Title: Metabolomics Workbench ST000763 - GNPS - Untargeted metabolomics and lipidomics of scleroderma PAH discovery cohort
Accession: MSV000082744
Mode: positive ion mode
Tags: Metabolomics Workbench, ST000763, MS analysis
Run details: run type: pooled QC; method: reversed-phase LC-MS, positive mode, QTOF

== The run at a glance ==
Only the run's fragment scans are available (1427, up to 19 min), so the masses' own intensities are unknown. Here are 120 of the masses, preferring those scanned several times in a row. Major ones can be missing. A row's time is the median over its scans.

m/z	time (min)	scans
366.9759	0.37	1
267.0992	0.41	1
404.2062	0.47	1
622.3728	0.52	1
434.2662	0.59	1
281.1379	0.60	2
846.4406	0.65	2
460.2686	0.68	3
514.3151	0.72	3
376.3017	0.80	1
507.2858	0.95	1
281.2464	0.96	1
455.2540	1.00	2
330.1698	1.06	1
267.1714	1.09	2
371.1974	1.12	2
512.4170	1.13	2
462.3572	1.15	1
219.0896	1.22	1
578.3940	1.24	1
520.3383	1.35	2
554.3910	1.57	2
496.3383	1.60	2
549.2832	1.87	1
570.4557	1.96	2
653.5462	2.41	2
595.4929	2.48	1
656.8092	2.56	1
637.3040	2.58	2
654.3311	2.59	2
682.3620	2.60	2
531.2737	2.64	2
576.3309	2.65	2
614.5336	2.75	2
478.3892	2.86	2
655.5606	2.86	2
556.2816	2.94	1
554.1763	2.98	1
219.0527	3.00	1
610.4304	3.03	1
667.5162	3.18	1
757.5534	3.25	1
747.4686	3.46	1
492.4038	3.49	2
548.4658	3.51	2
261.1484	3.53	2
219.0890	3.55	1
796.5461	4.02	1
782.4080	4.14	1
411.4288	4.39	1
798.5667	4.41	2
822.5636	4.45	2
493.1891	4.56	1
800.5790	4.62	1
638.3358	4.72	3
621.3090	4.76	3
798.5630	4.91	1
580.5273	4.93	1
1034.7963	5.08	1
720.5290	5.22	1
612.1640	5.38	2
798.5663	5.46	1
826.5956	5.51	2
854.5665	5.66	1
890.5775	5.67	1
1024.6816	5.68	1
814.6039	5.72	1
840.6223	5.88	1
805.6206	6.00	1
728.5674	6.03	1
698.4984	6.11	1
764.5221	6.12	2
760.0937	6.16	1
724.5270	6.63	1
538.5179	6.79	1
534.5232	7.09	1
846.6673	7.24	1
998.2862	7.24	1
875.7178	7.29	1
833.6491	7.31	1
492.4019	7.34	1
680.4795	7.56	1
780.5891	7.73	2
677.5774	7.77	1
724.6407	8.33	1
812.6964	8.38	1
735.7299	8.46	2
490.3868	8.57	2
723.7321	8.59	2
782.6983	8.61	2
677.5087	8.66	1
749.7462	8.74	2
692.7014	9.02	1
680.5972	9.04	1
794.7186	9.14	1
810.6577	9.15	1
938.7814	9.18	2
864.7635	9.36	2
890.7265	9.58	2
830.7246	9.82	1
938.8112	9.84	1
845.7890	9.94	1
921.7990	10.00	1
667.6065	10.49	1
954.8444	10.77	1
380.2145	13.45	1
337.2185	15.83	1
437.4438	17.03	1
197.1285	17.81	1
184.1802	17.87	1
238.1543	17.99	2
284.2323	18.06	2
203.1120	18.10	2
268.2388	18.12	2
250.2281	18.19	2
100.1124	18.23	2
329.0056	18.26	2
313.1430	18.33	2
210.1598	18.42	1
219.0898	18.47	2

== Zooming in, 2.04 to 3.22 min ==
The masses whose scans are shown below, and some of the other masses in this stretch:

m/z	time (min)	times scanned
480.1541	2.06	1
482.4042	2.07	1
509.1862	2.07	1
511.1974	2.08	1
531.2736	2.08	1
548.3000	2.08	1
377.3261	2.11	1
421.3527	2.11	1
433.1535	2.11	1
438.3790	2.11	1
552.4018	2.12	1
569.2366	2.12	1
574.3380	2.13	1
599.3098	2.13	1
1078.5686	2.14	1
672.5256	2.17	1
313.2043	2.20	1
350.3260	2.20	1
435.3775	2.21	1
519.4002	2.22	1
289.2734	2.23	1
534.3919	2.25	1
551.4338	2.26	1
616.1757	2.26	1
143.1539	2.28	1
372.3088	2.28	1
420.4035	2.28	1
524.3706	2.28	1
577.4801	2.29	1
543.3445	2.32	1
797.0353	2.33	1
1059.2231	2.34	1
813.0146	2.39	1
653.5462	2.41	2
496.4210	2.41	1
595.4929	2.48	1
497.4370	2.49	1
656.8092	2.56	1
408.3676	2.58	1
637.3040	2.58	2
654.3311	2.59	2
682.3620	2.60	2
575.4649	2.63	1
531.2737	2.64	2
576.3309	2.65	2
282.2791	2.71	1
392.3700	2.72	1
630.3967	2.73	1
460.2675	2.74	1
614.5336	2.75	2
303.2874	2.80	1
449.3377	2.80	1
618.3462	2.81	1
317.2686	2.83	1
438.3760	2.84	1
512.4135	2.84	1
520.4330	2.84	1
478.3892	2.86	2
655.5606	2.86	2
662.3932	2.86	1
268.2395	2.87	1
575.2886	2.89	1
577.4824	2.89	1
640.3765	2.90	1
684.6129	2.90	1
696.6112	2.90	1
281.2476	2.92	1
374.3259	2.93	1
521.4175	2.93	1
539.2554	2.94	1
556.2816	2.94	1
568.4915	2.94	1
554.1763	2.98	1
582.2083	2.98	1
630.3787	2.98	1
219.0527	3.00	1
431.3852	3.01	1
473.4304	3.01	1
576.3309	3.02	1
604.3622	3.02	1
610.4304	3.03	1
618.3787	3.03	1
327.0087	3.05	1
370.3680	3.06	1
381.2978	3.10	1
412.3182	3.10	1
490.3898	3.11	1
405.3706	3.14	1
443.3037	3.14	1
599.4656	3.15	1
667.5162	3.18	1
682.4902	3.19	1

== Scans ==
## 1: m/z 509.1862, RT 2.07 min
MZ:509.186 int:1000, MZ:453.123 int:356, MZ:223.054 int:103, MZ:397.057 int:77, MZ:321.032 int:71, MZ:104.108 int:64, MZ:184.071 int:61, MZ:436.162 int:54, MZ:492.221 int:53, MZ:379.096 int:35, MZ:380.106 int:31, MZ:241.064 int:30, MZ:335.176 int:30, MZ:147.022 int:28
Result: Precursor loses C4H8 to 453.123. Fragments with one fitting formula: 104.108 C5H14NO+. Commonly read as 104.108 (choline), though other structures fit.

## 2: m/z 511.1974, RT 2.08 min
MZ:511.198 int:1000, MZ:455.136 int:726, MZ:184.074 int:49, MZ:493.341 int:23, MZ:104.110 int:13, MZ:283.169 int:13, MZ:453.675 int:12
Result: Likely formula C23H38O7P2 ([M+Na]+, ion C23H38NaO7P2+). This ion alone may not settle the call.
Peak assignments:
  455.136 = C19H30NaO7P2+ (C4H8 lost)
  511.198 = C23H38NaO7P2+ precursor

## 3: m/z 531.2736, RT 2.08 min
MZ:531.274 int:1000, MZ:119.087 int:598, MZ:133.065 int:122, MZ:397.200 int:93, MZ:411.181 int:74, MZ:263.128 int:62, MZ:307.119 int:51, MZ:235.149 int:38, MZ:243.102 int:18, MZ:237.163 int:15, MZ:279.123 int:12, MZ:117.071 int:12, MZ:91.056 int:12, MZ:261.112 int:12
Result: Best ion formula, uncertain: C33H39O6+. This ion alone may not settle the call.
Peak assignments:
  119.087 = C9H11+
  133.065 = C9H9O+
  235.149 = C18H19+
  263.128 = C15H19O4+
  307.119 = C16H19O6+
  397.200 = C24H29O5+
  411.181 = C24H27O6+
  531.274 = C33H39O6+ precursor

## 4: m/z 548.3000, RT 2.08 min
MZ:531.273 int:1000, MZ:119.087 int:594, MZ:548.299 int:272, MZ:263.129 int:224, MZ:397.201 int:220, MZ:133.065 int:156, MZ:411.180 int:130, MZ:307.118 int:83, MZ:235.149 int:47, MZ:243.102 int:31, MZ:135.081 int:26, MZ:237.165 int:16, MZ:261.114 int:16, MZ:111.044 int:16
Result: Likely formula C33H38O6 ([M+NH4]+, ion C33H42NO6+).
Peak assignments:
  119.087 = C9H11+
  133.065 = C9H9O+
  235.149 = C18H19+
  263.129 = C15H19O4+
  307.118 = C16H19O6+
  397.201 = C24H29O5+
  411.180 = C24H27O6+
  531.273 = C33H39O6+ (NH3 lost)
  548.299 = C33H42NO6+ precursor

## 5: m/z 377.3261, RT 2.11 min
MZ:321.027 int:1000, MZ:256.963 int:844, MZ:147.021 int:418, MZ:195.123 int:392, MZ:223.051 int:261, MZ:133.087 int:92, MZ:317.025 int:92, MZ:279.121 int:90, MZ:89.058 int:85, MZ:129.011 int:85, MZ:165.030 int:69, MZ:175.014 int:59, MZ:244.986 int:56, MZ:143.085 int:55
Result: Best ion formula, uncertain: C21H45O5+.

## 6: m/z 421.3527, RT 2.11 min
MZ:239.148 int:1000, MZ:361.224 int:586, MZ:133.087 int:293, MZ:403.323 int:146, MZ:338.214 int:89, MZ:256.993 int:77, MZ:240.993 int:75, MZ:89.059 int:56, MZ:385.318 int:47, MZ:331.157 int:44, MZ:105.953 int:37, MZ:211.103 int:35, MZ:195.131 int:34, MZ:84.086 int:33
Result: Best ion formula, uncertain: C23H49O6+. A better scan would help confirm this.

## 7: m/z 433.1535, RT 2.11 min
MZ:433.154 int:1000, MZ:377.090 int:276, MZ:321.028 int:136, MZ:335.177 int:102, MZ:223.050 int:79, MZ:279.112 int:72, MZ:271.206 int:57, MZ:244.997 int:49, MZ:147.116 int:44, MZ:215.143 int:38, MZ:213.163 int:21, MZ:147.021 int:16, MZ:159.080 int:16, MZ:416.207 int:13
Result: Likely formula C24H27O4P ([M+Na]+, ion C24H27NaO4P+). This ion alone may not settle the call.
Peak assignments:
  147.116 = C11H15+
  159.080 = C11H11O+
  215.143 = C15H19O+
  223.050 = C9H13NaO3P+
  244.997 = C10H7NaO4P+
  279.112 = C13H21NaO3P+
  321.028 = C16H11NaO4P+
  377.090 = C20H19NaO4P+ (C4H8 lost)
  433.154 = C24H27NaO4P+ precursor

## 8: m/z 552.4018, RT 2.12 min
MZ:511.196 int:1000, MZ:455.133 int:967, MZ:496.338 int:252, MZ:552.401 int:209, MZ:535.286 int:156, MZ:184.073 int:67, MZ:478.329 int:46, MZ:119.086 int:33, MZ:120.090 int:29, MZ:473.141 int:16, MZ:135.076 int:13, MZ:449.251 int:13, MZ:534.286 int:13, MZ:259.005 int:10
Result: Best ion formula, uncertain: C28H59NO7P+. Some main peaks are unassigned, so the spectrum may be mixed.

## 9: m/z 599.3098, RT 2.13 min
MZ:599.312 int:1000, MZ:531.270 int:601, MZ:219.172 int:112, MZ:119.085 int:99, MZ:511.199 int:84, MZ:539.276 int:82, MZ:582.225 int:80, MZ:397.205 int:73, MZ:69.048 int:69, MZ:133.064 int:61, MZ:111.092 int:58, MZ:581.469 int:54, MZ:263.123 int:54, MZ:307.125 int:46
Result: Fragments with one fitting formula: 119.085 C9H11+, 111.092 C6H11N2+.

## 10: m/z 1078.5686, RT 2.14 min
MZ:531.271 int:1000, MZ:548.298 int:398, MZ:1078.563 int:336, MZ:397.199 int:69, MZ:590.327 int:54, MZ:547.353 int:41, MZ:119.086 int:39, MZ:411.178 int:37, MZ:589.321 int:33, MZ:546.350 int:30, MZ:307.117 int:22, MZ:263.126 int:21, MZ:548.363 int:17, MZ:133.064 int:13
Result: Comes out with scan 4, and the two masses fit one molecule, C33H38O6, as [M+NH4]+ there and [2M+NH4]+ here. So this ion is probably C66H80NO12+.

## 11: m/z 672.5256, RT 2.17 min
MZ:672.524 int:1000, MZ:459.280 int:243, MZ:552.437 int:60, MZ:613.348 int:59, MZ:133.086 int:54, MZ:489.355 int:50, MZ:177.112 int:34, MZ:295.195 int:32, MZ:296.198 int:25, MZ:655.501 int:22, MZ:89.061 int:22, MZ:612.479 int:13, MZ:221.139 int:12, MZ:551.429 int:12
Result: Likely formula C34H70O11 ([M+NH4]+, ion C34H74NO11+). Class: Organooxygen compounds.
Peak assignments:
  89.061 = C4H9O2+
  133.086 = C6H13O3+
  177.112 = C8H17O4+
  221.139 = C10H21O5+
  295.195 = C20H25NO+•
  296.198 = C17H28O4+•
  459.280 = C20H43O11+
  552.437 = C33H60O6+•
  655.501 = C34H71O11+ (NH3 lost)
  672.524 = C34H74NO11+ precursor
Chance of each structure for C34H70O11 [M+NH4]+:
  CCCCCCCCCCCCCCOCCOCCOCCOCCOCCOCCOCCOCCOCCOCCO, p=0.35
  CCCCCCCCCCCCC(C)OCCOCCOCCOCCOCCOCCOCCOCCOCCOCCO (in silico), p=0.05
  something else, p=0.60

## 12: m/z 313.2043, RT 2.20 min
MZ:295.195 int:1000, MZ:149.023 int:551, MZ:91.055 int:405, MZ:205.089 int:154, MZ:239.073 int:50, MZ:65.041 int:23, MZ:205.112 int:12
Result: Precursor loses H2O to 295.195. Fragments with one fitting formula: 91.055 C7H7+. Commonly read as 91.055 (benzyl or tropylium), though other structures fit.

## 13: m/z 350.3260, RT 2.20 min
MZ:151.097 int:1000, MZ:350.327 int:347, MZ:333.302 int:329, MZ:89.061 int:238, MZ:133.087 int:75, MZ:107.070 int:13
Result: [M+NH4]+ of C19H40O4; a weak lead is 2-[2-(2-tridecoxyethoxy)ethoxy]ethanol, CCCCCCCCCCCCCOCCOCCOCCO or something close to it.
Peak assignments:
  151.097 = C6H15O4+
  333.302 = C19H41O4+ (NH3 lost)
  350.327 = C19H44NO4+ precursor

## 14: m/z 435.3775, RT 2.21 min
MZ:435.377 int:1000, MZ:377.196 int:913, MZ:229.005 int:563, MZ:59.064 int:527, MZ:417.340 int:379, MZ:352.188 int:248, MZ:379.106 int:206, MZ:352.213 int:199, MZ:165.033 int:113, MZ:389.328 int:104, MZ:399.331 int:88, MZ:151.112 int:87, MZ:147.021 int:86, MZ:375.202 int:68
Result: Best ion formula, uncertain: C23H51N2O5+. This ion alone may not settle the call.

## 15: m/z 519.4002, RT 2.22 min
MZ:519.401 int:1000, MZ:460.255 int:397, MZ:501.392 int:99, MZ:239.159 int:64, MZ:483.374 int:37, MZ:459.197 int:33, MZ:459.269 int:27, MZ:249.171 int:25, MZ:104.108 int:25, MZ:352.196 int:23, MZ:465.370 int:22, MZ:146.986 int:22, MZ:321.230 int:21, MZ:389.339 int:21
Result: Precursor loses H2O to 501.392. Fragments with one fitting formula: 104.108 C5H14NO+.

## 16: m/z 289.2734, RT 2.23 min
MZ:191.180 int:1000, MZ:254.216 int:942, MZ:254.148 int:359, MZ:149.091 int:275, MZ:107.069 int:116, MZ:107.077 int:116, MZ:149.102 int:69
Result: Best ion formula, uncertain: C17H37O3+. A better scan would help confirm this.

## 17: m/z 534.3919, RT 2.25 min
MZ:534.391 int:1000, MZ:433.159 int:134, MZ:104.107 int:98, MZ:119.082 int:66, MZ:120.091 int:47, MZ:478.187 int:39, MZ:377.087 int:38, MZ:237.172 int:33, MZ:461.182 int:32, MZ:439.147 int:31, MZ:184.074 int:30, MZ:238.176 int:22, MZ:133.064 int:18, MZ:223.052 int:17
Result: Best ion formula, uncertain: C28H57NO6P+.

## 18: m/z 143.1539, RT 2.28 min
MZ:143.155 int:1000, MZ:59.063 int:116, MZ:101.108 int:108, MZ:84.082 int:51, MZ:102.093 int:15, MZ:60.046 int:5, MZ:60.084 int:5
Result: Likely formula C8H18N2 ([M+H]+, ion C8H19N2+).
Peak assignments:
  84.082 = C5H10N+ (C3H9N lost)
  101.108 = C5H13N2+ (C3H6 lost)
  143.155 = C8H19N2+ precursor
Chance of each structure for C8H18N2 [M+H]+:
  N,N'-di(propan-2-yl)ethene-1,2-diamine, CC(C)NC=CNC(C)C, p=0.06
  N,N'-di(propan-2-yl)ethanimidamide, CC(=NC(C)C)NC(C)C, p=0.06
  something else, p=0.88

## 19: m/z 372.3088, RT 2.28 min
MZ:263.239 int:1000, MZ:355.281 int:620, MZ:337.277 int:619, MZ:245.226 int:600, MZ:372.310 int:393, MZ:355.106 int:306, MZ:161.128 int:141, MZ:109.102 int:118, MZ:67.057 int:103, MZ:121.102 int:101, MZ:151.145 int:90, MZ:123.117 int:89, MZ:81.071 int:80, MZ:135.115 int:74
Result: A weak lead: MG 18:2, C21H38O4, [M+NH4]+. A better scan would help confirm this.
Peak assignments:
  109.102 = C8H13+
  121.102 = C9H13+
  123.117 = C9H15+
  245.226 = C18H29+
  263.239 = C18H31O+
  372.310 = C21H42NO4+ precursor

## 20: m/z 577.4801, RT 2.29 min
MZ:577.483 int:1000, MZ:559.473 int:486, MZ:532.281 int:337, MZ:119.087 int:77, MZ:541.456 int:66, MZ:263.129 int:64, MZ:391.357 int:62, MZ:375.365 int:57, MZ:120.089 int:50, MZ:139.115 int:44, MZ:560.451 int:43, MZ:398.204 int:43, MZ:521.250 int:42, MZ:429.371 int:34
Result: Likely formula C36H64O5 ([M+H]+, ion C36H65O5+). A better scan would help confirm this.
Peak assignments:
  263.129 = C15H19O4+
  375.365 = C26H47O+
  391.357 = C26H47O2+
  429.371 = C29H49O2+
  559.473 = C36H63O4+ (H2O lost)
  577.483 = C36H65O5+ precursor

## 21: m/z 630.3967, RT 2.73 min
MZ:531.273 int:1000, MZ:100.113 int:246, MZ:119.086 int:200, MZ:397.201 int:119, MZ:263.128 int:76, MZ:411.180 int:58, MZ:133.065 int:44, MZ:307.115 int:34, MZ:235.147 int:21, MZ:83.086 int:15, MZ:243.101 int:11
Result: Fragments with one fitting formula: 119.086 C9H11+, 100.113 C6H14N+.

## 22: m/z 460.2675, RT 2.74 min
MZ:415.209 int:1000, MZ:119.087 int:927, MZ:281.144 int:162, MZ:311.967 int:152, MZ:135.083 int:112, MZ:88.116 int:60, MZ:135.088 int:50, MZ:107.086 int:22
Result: Fragments with one fitting formula: 119.087 C9H11+. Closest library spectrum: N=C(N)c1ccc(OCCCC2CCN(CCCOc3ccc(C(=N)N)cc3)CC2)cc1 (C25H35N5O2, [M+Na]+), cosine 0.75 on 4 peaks; too weak to name it.

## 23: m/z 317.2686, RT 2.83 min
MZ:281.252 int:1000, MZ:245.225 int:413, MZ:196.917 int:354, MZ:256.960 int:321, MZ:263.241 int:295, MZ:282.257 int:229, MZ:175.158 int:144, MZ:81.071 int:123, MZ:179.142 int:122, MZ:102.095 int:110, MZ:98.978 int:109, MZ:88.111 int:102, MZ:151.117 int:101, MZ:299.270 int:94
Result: Likely formula C18H36O4 ([M+H]+, ion C18H37O4+).

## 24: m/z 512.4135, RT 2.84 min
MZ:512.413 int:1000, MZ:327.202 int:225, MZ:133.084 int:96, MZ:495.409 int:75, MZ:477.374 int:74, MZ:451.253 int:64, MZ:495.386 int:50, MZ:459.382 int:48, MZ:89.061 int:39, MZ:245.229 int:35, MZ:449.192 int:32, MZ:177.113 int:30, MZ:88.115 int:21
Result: Best ion formula, uncertain: C26H58NO8+. A better scan would help confirm this.

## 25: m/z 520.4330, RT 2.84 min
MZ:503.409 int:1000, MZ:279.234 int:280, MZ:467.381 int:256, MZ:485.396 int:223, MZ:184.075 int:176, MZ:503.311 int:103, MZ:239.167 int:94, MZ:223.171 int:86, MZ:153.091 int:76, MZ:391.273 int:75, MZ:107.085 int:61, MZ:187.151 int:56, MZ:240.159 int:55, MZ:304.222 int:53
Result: Precursor loses NH3 to 503.409, H2O + NH3 to 485.396.

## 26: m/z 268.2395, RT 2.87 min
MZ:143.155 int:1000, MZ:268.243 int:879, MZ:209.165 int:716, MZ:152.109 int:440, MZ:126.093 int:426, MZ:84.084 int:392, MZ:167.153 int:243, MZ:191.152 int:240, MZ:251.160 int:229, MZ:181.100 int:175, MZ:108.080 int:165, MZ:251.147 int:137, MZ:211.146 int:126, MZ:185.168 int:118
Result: Fragments with one fitting formula: 143.155 C8H19N2+.

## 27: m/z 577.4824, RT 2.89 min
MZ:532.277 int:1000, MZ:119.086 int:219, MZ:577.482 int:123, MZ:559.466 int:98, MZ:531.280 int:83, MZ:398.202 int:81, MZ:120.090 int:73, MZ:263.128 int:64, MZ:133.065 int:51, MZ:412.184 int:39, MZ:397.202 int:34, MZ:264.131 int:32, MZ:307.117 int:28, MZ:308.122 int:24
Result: Best ion formula, uncertain: C36H65O5+. A better scan would help confirm this. Some main peaks are unassigned, so the spectrum may be mixed.

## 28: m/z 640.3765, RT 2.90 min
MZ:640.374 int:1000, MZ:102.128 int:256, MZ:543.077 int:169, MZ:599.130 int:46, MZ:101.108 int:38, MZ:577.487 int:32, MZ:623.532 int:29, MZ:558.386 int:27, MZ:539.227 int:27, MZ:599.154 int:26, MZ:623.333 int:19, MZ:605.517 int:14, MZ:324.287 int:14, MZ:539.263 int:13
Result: Fragments with one fitting formula: 102.128 C6H16N+, 101.108 C5H13N2+.

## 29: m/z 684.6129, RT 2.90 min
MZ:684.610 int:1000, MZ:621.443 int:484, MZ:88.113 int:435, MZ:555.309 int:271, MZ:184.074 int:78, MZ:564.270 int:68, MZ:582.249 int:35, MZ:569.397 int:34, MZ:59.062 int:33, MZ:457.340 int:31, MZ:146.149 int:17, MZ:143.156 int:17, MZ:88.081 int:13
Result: Best ion formula, uncertain: C41H82NO6+. A better scan would help confirm this.

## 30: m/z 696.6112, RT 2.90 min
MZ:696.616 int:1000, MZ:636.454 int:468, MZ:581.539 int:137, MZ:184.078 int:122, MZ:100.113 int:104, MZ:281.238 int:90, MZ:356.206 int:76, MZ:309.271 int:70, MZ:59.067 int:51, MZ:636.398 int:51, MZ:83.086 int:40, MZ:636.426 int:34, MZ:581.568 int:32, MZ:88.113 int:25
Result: Fragments with one fitting formula: 100.113 C6H14N+, 83.086 C6H11+.

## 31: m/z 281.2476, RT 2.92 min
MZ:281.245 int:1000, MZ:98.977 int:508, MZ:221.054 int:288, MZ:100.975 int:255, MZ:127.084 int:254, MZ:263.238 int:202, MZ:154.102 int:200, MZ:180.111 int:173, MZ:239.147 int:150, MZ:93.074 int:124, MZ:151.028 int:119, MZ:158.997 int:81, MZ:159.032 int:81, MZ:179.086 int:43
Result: Precursor loses H2O to 263.238.

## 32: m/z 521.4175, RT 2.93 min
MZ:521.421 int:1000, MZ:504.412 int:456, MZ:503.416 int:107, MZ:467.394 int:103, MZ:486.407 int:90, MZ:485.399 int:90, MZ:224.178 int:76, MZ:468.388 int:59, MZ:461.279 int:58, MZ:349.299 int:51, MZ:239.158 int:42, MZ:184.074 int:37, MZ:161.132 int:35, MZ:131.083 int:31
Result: Precursor loses 2 H2O to 485.399. Fragments with one fitting formula: 161.132 C12H17+.

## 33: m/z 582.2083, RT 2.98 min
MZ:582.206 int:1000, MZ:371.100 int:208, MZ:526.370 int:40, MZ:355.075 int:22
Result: Likely siloxane background ion. A better scan would help confirm this.

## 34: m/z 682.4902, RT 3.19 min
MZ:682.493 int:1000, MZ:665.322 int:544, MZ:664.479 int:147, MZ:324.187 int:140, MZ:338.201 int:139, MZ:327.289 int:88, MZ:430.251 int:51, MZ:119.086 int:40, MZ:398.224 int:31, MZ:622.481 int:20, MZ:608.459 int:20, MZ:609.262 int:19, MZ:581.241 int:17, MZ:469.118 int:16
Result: Precursor loses H2O to 664.479. Fragments with one fitting formula: 119.086 C9H11+.

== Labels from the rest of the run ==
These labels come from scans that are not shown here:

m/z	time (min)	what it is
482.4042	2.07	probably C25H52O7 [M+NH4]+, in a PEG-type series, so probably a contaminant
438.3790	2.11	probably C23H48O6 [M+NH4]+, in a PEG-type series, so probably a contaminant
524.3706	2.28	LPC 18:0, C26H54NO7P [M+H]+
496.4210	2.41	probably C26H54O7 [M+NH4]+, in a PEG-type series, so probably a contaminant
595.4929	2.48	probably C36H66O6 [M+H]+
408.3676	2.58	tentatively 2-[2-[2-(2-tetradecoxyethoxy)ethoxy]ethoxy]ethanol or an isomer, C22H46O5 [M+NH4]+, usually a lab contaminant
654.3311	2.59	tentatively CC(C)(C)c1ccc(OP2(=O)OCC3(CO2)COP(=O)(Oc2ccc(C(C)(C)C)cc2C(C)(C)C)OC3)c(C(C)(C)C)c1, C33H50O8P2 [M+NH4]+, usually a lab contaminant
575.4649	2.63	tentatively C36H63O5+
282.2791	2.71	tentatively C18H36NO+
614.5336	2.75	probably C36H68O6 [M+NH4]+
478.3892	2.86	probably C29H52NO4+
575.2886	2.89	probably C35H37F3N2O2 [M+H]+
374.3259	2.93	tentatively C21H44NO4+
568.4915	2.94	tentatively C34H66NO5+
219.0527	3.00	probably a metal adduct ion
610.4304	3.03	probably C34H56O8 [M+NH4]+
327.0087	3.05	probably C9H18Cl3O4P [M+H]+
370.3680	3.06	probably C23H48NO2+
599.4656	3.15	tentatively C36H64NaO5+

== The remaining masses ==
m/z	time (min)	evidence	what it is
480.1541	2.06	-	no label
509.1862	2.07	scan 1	no label
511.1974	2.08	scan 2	probably C23H38O7P2 [M+Na]+
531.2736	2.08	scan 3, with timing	probably [M+H]+ of the molecule that gives 548.3000 (C33H38O6)
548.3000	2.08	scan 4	probably C33H38O6 [M+NH4]+
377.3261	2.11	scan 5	tentatively C21H45O5+
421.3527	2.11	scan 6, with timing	probably [M+H]+ of the molecule that gives 438.3790 (C23H48O6), in a PEG-type series, so probably a contaminant
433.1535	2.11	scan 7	probably C24H27O4P [M+Na]+
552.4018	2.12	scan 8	tentatively C28H59NO7P+ (the spectrum may be mixed)
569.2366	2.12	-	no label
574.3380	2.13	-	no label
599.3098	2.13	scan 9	no label
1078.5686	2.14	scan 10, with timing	probably [2M+NH4]+ of the molecule that gives 548.3000 (C33H38O6)
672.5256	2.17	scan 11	probably C34H70O11 [M+NH4]+
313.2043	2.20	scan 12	no label
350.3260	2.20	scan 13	tentatively 2-[2-(2-tridecoxyethoxy)ethoxy]ethanol or an isomer, C19H40O4 [M+NH4]+, usually a lab contaminant
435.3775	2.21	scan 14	tentatively C23H51N2O5+
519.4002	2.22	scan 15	no label
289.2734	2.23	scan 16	tentatively C17H37O3+
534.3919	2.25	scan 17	tentatively C28H57NO6P+
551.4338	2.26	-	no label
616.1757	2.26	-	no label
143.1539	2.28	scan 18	probably C8H18N2 [M+H]+
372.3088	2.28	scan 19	tentatively MG 18:2, C21H38O4 [M+NH4]+
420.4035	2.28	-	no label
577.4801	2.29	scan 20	probably C36H64O5 [M+H]+
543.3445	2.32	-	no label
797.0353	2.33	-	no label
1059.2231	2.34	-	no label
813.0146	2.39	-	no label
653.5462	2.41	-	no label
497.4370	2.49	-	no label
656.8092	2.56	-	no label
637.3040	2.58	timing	probably [M+H]+ of the molecule that gives 654.3311 (C33H50O8P2), usually a lab contaminant
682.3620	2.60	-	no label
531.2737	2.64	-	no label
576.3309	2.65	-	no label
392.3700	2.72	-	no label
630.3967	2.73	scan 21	no label
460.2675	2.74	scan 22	no label
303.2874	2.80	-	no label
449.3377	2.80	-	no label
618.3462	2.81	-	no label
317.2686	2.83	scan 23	probably C18H36O4 [M+H]+
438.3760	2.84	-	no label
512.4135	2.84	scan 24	tentatively C26H58NO8+
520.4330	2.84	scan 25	no label
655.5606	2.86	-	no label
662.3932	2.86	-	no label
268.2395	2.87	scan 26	no label
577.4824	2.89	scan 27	tentatively C36H65O5+ (the spectrum may be mixed)
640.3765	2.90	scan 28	no label
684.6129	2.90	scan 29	tentatively C41H82NO6+
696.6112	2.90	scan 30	no label
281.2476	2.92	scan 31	no label
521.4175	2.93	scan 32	no label
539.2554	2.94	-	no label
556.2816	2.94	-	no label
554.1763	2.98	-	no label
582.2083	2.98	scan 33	probably a siloxane background ion
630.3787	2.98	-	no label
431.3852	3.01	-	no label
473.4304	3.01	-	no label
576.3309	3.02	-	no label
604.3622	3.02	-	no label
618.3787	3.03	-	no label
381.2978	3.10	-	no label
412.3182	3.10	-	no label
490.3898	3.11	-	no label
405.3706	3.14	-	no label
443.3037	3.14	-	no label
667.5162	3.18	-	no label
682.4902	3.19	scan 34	no label

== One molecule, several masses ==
- At 2.08 min, 3 masses probably come from one molecule, C33H38O6: 548.3000 [M+NH4]+, 531.2736 [M+H]+ and 1078.5686 [2M+NH4]+.
- At 2.11 min, 2 masses probably come from one molecule, C23H48O6, in a PEG-type series, so probably a contaminant: 438.3790 [M+NH4]+ and 421.3527 [M+H]+.
- At 2.59 min, 2 masses probably come from one molecule, tentatively CC(C)(C)c1ccc(OP2(=O)OCC3(CO2)COP(=O)(Oc2ccc(C(C)(C)C)cc2C(C)(C)C)OC3)c(C(C)(C)C)c1 (C33H50O8P2), usually a lab contaminant: 654.3311 [M+NH4]+ and 637.3040 [M+H]+.